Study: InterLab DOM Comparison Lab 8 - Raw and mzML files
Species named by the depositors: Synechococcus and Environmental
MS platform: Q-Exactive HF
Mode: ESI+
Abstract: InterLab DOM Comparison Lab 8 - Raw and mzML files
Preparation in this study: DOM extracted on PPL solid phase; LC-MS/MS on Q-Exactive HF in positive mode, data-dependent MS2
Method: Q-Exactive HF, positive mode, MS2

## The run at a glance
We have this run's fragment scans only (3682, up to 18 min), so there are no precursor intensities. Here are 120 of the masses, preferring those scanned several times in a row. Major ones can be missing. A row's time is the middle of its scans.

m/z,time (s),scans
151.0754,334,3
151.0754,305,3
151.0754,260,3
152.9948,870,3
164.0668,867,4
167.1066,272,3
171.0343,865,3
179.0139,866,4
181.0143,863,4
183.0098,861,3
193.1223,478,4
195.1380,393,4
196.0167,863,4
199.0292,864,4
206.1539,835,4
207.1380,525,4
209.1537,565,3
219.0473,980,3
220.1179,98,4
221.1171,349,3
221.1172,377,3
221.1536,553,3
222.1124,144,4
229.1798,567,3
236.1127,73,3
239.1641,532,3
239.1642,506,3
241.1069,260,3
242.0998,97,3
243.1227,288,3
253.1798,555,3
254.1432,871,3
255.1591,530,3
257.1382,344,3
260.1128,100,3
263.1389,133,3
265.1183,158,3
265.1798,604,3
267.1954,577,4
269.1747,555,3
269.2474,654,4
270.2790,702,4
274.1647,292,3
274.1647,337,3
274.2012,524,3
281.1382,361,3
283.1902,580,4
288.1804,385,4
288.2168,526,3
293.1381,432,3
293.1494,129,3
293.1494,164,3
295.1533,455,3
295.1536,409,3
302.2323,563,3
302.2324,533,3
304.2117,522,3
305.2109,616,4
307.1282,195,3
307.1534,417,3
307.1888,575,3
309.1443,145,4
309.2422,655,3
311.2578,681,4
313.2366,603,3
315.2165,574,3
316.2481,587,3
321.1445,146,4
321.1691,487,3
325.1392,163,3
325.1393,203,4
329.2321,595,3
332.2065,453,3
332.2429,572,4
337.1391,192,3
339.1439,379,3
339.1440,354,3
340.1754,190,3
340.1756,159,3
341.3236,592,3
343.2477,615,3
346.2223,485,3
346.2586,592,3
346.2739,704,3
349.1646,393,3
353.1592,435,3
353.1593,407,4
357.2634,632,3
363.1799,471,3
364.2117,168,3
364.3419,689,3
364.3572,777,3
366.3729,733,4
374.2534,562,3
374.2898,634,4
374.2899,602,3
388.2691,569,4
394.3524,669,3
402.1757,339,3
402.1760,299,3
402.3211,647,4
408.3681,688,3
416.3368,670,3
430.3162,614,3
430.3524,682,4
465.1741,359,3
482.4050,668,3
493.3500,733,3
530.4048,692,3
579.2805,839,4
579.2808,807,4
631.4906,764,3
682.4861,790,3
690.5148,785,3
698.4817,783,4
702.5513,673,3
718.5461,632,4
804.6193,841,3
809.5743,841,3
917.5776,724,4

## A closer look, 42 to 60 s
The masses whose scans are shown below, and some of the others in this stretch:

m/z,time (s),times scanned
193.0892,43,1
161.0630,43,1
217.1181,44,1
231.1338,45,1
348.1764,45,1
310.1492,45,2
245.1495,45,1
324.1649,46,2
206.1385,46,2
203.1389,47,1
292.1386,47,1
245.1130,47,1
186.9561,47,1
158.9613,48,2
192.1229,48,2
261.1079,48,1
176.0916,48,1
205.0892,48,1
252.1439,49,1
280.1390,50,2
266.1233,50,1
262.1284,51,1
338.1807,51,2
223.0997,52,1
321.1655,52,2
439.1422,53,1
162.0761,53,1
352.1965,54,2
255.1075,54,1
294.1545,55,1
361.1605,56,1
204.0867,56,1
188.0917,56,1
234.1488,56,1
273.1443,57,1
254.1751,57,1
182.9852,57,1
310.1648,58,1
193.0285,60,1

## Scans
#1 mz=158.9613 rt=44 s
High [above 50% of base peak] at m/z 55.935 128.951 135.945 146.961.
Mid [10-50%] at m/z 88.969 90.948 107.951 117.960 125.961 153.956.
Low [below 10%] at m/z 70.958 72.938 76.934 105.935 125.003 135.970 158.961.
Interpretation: Reads as salt cluster ion.

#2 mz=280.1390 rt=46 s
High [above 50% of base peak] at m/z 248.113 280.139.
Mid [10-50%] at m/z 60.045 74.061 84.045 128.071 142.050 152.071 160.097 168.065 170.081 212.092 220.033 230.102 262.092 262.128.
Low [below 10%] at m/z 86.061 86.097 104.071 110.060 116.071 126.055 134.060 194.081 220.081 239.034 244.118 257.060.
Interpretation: Likely formula C11H21NO7 ([M+H]+, ion C11H22NO7+). A better scan would help confirm this.
Peak formulas, by exact mass:
m/z 280.139 precursor
m/z 262.128 C11H20NO6+ (H2O lost)
m/z 248.113 C10H18NO6+ (CH4O lost)
m/z 244.118 C11H18NO5+ (2 H2O lost)
m/z 230.102 C10H16NO5+
m/z 220.081 C8H14NO6+ (C3H8O lost)
m/z 212.092 C10H14NO4+
m/z 194.081 C10H12NO3+
m/z 170.081 C8H12NO3+
m/z 168.065 C8H10NO3+
m/z 160.097 C7H14NO3+
m/z 152.071 C8H10NO2+
m/z 142.050 C6H8NO3+
m/z 134.060 C8H8NO+
m/z 128.071 C6H10NO2+
m/z 126.055 C6H8NO2+
m/z 116.071 C5H10NO2+
m/z 110.060 C6H8NO+
m/z 104.071 C4H10NO2+
m/z 86.097 C5H12N+
m/z 86.061 C4H8NO+
m/z 84.045 C4H6NO+
m/z 74.061 C3H8NO+
m/z 60.045 C2H6NO+

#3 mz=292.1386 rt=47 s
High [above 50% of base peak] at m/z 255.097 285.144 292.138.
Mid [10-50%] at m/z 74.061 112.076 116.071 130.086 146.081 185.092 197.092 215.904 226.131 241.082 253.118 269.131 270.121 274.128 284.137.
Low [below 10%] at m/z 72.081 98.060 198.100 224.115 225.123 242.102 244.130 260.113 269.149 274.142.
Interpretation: Ion formula C12H22NO7+; adduct and structure open. Another ion of the same compound would help confirm this.

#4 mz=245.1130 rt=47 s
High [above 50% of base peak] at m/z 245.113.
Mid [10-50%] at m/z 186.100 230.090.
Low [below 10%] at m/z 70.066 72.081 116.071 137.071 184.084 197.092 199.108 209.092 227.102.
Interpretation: Likely Palythine, COC1=C(NCC(=O)O)CC(O)(CO)CC1=N (C10H16N2O5, [M+H]+).
Peak formulas, by exact mass:
m/z 245.113 precursor
m/z 230.090 C9H14N2O5+•
m/z 227.102 C10H15N2O4+ (H2O lost)
m/z 209.092 C10H13N2O3+ (2 H2O lost)
m/z 199.108 C9H15N2O3+ (CH2O2 lost)
m/z 197.092 C9H13N2O3+ (CH4O2 lost)
m/z 137.071 C7H9N2O+
m/z 116.071 C5H10NO2+
m/z 72.081 C4H10N+
m/z 70.066 C4H8N+
Chance of each structure for C10H16N2O5 [M+H]+:
78% Palythine, COC1=C(NCC(=O)O)CC(O)(CO)CC1=N
22% not listed

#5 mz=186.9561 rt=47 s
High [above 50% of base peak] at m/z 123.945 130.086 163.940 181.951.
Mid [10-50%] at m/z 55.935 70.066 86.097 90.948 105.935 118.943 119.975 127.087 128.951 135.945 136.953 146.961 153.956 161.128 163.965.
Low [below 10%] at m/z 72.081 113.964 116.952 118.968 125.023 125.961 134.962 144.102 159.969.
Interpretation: Reads as inorganic or metal-containing ion.

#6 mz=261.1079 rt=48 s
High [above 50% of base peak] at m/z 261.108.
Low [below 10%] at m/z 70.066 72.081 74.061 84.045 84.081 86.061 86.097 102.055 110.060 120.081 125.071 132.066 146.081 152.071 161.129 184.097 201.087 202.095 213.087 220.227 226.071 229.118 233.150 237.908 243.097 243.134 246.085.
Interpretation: Best ion formula, uncertain: C10H17N2O6+.
Peak formulas, by exact mass:
m/z 261.108 precursor
m/z 246.085 C9H14N2O6+•
m/z 226.071 C10H12NO5+ (H2O + NH3 lost)
m/z 213.087 C9H13N2O4+ (CH4O2 lost)
m/z 201.087 C8H13N2O4+ (C2H4O2 lost)
m/z 184.097 C9H14NO3+ (CH3NO3 lost)
m/z 161.129 C7H17N2O2+ (C3O4 lost)
m/z 152.071 C8H10NO2+
m/z 146.081 C6H12NO3+
m/z 132.066 C5H10NO3+
m/z 125.071 C6H9N2O+
m/z 120.081 C8H10N+
m/z 110.060 C6H8NO+
m/z 102.055 C4H8NO2+
m/z 86.097 C5H12N+
m/z 86.061 C4H8NO+
m/z 84.081 C5H10N+
m/z 84.045 C4H6NO+
m/z 74.061 C3H8NO+
m/z 72.081 C4H10N+
m/z 70.066 C4H8N+

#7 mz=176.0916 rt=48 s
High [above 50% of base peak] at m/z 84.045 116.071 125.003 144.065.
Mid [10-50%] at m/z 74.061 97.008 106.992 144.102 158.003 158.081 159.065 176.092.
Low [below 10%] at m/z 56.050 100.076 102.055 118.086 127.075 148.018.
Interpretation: Likely formula C7H13NO4 ([M+H]+, ion C7H14NO4+). Class: Carboxylic acids and derivatives.
Peak formulas, by exact mass:
m/z 176.092 precursor
m/z 159.065 C7H11O4+ (NH3 lost)
m/z 158.081 C7H12NO3+ (H2O lost)
m/z 144.065 C6H10NO3+ (CH4O lost)
m/z 118.086 C5H12NO2+ (C2H2O2 lost)
m/z 116.071 C5H10NO2+ (C2H4O2 lost)
m/z 102.055 C4H8NO2+ (C3H6O2 lost)
m/z 100.076 C5H10NO+ (C2H4O3 lost)
m/z 84.045 C4H6NO+ (C3H8O3 lost)
m/z 74.061 C3H8NO+
m/z 56.050 C3H6N+
Chance of each structure for C7H13NO4 [M+H]+:
43% dimethyl 2-aminopentanedioate, COC(=O)CCC(N)C(=O)OC
4% Poly(gamma-ethyl L-glutamate), CCOC(=O)CCC(N)C(=O)O
53% not listed

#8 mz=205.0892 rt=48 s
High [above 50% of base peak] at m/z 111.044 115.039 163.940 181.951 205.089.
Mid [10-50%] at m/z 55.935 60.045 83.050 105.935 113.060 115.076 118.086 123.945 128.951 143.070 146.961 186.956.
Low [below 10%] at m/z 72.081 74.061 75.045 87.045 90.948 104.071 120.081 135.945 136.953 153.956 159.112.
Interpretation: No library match. Formula: undetermined. Low-mass fragments fit 143.070 C7H11O3+, 115.076 C6H11O2+, 115.039 C5H7O3+, 113.060 C6H9O2+, 87.045 C4H7O2+, 83.050 C5H7O+, 75.045 C3H7O2+.

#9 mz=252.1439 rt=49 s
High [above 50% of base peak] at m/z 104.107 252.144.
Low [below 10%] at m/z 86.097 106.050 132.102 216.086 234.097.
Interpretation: Likely formula C10H22NO6 ([M]+, ion C10H22NO6+).
Peak formulas, by exact mass:
m/z 252.144 precursor
m/z 132.102 C6H14NO2+
m/z 106.050 C3H8NO3+
m/z 104.107 C5H14NO+
m/z 86.097 C5H12N+
Chance of each structure for C10H22NO6 [M]+:
20% C[N+](C)(C)CCOC(=O)C(O)C(O)C(O)CO (in silico)
80% not listed

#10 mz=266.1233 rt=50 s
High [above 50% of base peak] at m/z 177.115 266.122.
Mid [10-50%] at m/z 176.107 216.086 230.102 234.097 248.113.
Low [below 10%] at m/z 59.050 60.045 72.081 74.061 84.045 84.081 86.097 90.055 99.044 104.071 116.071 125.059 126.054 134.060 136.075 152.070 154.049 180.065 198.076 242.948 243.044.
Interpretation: Likely formula C10H19NO7 ([M+H]+, ion C10H20NO7+).
Peak formulas, by exact mass:
m/z 266.122 precursor
m/z 248.113 C10H18NO6+ (H2O lost)
m/z 234.097 C9H16NO6+ (CH4O lost)
m/z 230.102 C10H16NO5+ (2 H2O lost)
m/z 216.086 C9H14NO5+
m/z 198.076 C9H12NO4+
m/z 152.070 C8H10NO2+
m/z 136.075 C8H10NO+
m/z 134.060 C8H8NO+
m/z 126.054 C6H8NO2+
m/z 125.059 C7H9O2+
m/z 116.071 C5H10NO2+
m/z 104.071 C4H10NO2+
m/z 99.044 C5H7O2+
m/z 90.055 C3H8NO2+
m/z 86.097 C5H12N+
m/z 84.081 C5H10N+
m/z 84.045 C4H6NO+
m/z 74.061 C3H8NO+
m/z 72.081 C4H10N+
m/z 60.045 C2H6NO+
m/z 59.050 C3H7O+

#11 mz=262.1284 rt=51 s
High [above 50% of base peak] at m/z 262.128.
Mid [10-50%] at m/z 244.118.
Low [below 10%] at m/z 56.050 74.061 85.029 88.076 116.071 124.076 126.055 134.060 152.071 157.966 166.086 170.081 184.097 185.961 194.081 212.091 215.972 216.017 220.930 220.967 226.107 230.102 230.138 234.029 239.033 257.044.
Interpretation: Likely Mycosporine serinol, COC1=C(NC(CO)CO)CC(O)(CO)CC1=O or a close isomer (C11H19NO6, [M+H]+).
Peak formulas, by exact mass:
m/z 262.128 precursor
m/z 244.118 C11H18NO5+ (H2O lost)
m/z 230.102 C10H16NO5+ (CH4O lost)
m/z 226.107 C11H16NO4+ (2 H2O lost)
m/z 194.081 C10H12NO3+
m/z 184.097 C9H14NO3+ (C2H6O3 lost)
m/z 170.081 C8H12NO3+ (C3H8O3 lost)
m/z 166.086 C9H12NO2+
m/z 152.071 C8H10NO2+
m/z 134.060 C8H8NO+
m/z 126.055 C6H8NO2+
m/z 124.076 C7H10NO+
m/z 116.071 C5H10NO2+
m/z 88.076 C4H10NO+
m/z 85.029 C4H5O2+
m/z 74.061 C3H8NO+
m/z 56.050 C3H6N+
Chance of each structure for C11H19NO6 [M+H]+:
16% Mycosporine serinol, COC1=C(NC(CO)CO)CC(O)(CO)CC1=O
84% not listed

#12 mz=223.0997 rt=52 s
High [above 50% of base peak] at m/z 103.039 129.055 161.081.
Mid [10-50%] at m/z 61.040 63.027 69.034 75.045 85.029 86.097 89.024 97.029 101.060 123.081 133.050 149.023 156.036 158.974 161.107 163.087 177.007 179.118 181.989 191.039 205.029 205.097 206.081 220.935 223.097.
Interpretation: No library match. Formula: undetermined. Low-mass fragments fit 161.107 C10H13N2+, 133.050 C5H9O4+, 103.039 C4H7O3+, 101.060 C5H9O2+, 89.024 C3H5O3+, 75.045 C3H7O2+.

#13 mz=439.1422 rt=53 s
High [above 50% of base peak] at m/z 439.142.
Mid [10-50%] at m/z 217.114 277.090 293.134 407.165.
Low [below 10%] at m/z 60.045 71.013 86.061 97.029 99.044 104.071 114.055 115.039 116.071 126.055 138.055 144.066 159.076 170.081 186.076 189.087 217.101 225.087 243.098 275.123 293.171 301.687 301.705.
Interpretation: Ion formula C15H28NaO13+; adduct and structure open. Another ion of the same compound would help confirm this.

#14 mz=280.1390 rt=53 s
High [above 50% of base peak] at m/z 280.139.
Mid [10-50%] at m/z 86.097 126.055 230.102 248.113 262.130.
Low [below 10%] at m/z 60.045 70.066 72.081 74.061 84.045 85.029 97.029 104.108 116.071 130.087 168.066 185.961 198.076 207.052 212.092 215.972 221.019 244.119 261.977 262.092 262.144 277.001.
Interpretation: Likely formula C11H21NO7 ([M+H]+, ion C11H22NO7+).
Peak formulas, by exact mass:
m/z 280.139 precursor
m/z 248.113 C10H18NO6+ (CH4O lost)
m/z 244.119 C11H18NO5+ (2 H2O lost)
m/z 230.102 C10H16NO5+
m/z 212.092 C10H14NO4+
m/z 198.076 C9H12NO4+
m/z 168.066 C8H10NO3+
m/z 130.087 C6H12NO2+
m/z 126.055 C6H8NO2+
m/z 116.071 C5H10NO2+
m/z 104.108 C5H14NO+
m/z 97.029 C5H5O2+
m/z 86.097 C5H12N+
m/z 85.029 C4H5O2+
m/z 84.045 C4H6NO+
m/z 74.061 C3H8NO+
m/z 72.081 C4H10N+
m/z 70.066 C4H8N+
m/z 60.045 C2H6NO+

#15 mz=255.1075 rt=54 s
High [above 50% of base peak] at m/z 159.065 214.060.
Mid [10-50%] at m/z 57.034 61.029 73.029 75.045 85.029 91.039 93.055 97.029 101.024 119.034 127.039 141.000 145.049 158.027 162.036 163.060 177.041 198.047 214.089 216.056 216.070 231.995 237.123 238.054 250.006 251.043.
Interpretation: Likely formula C9H18O8 ([M+H]+, ion C9H19O8+).

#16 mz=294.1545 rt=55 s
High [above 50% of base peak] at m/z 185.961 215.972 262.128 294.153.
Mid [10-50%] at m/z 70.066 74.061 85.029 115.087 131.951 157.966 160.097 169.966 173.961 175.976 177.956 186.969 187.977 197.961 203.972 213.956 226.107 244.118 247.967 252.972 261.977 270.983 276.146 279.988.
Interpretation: Likely formula C12H23NO7 ([M+H]+, ion C12H24NO7+).

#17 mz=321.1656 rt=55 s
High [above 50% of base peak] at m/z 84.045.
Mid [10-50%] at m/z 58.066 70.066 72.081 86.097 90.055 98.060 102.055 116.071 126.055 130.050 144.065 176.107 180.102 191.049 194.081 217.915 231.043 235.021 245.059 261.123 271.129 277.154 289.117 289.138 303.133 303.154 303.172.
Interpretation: Likely formula C13H24N2O7 ([M+H]+, ion C13H25N2O7+). A better scan would help confirm this.
Peak formulas, by exact mass:
m/z 303.133 C13H21NO7+•
m/z 271.129 C12H19N2O5+
m/z 194.081 C10H12NO3+
m/z 180.102 C10H14NO2+
m/z 176.107 C11H14NO+
m/z 144.065 C6H10NO3+
m/z 130.050 C5H8NO3+
m/z 126.055 C6H8NO2+
m/z 116.071 C5H10NO2+
m/z 102.055 C4H8NO2+
m/z 98.060 C5H8NO+
m/z 90.055 C3H8NO2+
m/z 86.097 C5H12N+
m/z 84.045 C4H6NO+
m/z 72.081 C4H10N+
m/z 70.066 C4H8N+
m/z 58.066 C3H8N+

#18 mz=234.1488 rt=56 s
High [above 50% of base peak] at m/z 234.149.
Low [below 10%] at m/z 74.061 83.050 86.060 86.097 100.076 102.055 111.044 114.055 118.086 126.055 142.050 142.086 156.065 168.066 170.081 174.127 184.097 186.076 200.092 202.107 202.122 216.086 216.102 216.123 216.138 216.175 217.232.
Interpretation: Best ion formula, uncertain: C14H20NO2+.

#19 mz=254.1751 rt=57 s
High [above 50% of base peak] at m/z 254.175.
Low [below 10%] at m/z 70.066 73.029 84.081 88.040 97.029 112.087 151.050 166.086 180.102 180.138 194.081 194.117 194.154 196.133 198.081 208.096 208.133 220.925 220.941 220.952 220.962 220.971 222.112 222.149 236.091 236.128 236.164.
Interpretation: Best ion formula, uncertain: C14H24NO3+. The call may need more than this one scan.

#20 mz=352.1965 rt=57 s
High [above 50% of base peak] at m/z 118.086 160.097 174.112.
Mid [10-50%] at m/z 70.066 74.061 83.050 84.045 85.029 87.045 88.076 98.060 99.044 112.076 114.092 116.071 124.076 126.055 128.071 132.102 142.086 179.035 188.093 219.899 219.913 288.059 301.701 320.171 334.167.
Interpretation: Likely formula C15H29NO8 ([M+H]+, ion C15H30NO8+).
Peak formulas, by exact mass:
m/z 320.171 C14H26NO7+ (CH4O lost)
m/z 188.093 C8H14NO4+
m/z 179.035 C9H7O4+
m/z 174.112 C8H16NO3+
m/z 160.097 C7H14NO3+
m/z 142.086 C7H12NO2+
m/z 132.102 C6H14NO2+
m/z 128.071 C6H10NO2+
m/z 126.055 C6H8NO2+
m/z 124.076 C7H10NO+
m/z 118.086 C5H12NO2+
m/z 116.071 C5H10NO2+
m/z 114.092 C6H12NO+
m/z 112.076 C6H10NO+
m/z 99.044 C5H7O2+
m/z 98.060 C5H8NO+
m/z 88.076 C4H10NO+
m/z 87.045 C4H7O2+
m/z 85.029 C4H5O2+
m/z 84.045 C4H6NO+
m/z 83.050 C5H7O+
m/z 74.061 C3H8NO+
m/z 70.066 C4H8N+

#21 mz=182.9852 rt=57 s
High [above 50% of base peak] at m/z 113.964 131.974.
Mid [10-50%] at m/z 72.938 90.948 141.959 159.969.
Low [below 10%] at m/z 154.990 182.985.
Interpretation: Reads as inorganic or metal-containing ion.

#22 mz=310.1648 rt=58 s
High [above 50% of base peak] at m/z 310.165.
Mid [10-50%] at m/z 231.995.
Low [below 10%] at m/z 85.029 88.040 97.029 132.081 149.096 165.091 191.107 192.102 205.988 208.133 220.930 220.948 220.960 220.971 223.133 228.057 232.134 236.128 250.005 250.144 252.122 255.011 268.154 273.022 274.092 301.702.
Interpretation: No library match. Formula: undetermined. Losses from the precursor: C2H4O2 to 250.144. Low-mass fragments fit 165.091 C10H13O2+, 149.096 C10H13O+, 132.081 C9H10N+, 97.029 C5H5O2+, 88.040 C3H6NO2+, 85.029 C4H5O2+.

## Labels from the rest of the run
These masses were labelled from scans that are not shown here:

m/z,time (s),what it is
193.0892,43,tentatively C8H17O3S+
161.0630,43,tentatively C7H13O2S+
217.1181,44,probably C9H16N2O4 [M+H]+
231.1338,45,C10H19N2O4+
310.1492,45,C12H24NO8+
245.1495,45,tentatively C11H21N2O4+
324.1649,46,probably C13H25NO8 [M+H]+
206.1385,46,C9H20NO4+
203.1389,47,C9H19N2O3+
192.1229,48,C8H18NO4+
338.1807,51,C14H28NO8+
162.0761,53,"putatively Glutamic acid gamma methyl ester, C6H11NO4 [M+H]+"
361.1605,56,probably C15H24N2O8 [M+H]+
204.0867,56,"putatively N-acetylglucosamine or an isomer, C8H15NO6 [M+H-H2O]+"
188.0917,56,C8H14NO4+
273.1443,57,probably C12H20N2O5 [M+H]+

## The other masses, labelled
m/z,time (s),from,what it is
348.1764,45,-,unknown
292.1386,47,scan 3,probably C12H22NO7+
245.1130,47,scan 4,"likely Palythine, C10H16N2O5 [M+H]+"
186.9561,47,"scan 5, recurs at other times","probably an inorganic or metal-containing ion (perhaps background, or a peak's tail)"
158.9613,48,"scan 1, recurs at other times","probably a salt cluster ion (perhaps background, or a peak's tail)"
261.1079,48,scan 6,tentatively C10H17N2O6+
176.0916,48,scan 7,probably C7H13NO4 [M+H]+
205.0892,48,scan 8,unknown
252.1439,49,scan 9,probably C10H22NO6 [M]+
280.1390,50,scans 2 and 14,probably C11H21NO7 [M+H]+
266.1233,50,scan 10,probably C10H19NO7 [M+H]+
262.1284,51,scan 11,"likely Mycosporine serinol or an isomer, C11H19NO6 [M+H]+"
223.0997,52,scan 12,unknown
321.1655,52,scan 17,probably C13H24N2O7 [M+H]+
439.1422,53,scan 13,probably C15H28NaO13+
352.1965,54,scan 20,probably C15H29NO8 [M+H]+
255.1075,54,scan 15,probably C9H18O8 [M+H]+
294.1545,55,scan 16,probably C12H23NO7 [M+H]+
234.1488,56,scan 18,tentatively C14H20NO2+
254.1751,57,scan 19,tentatively C14H24NO3+
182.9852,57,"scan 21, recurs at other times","probably an inorganic or metal-containing ion (perhaps background, or a peak's tail)"
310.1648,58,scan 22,unknown
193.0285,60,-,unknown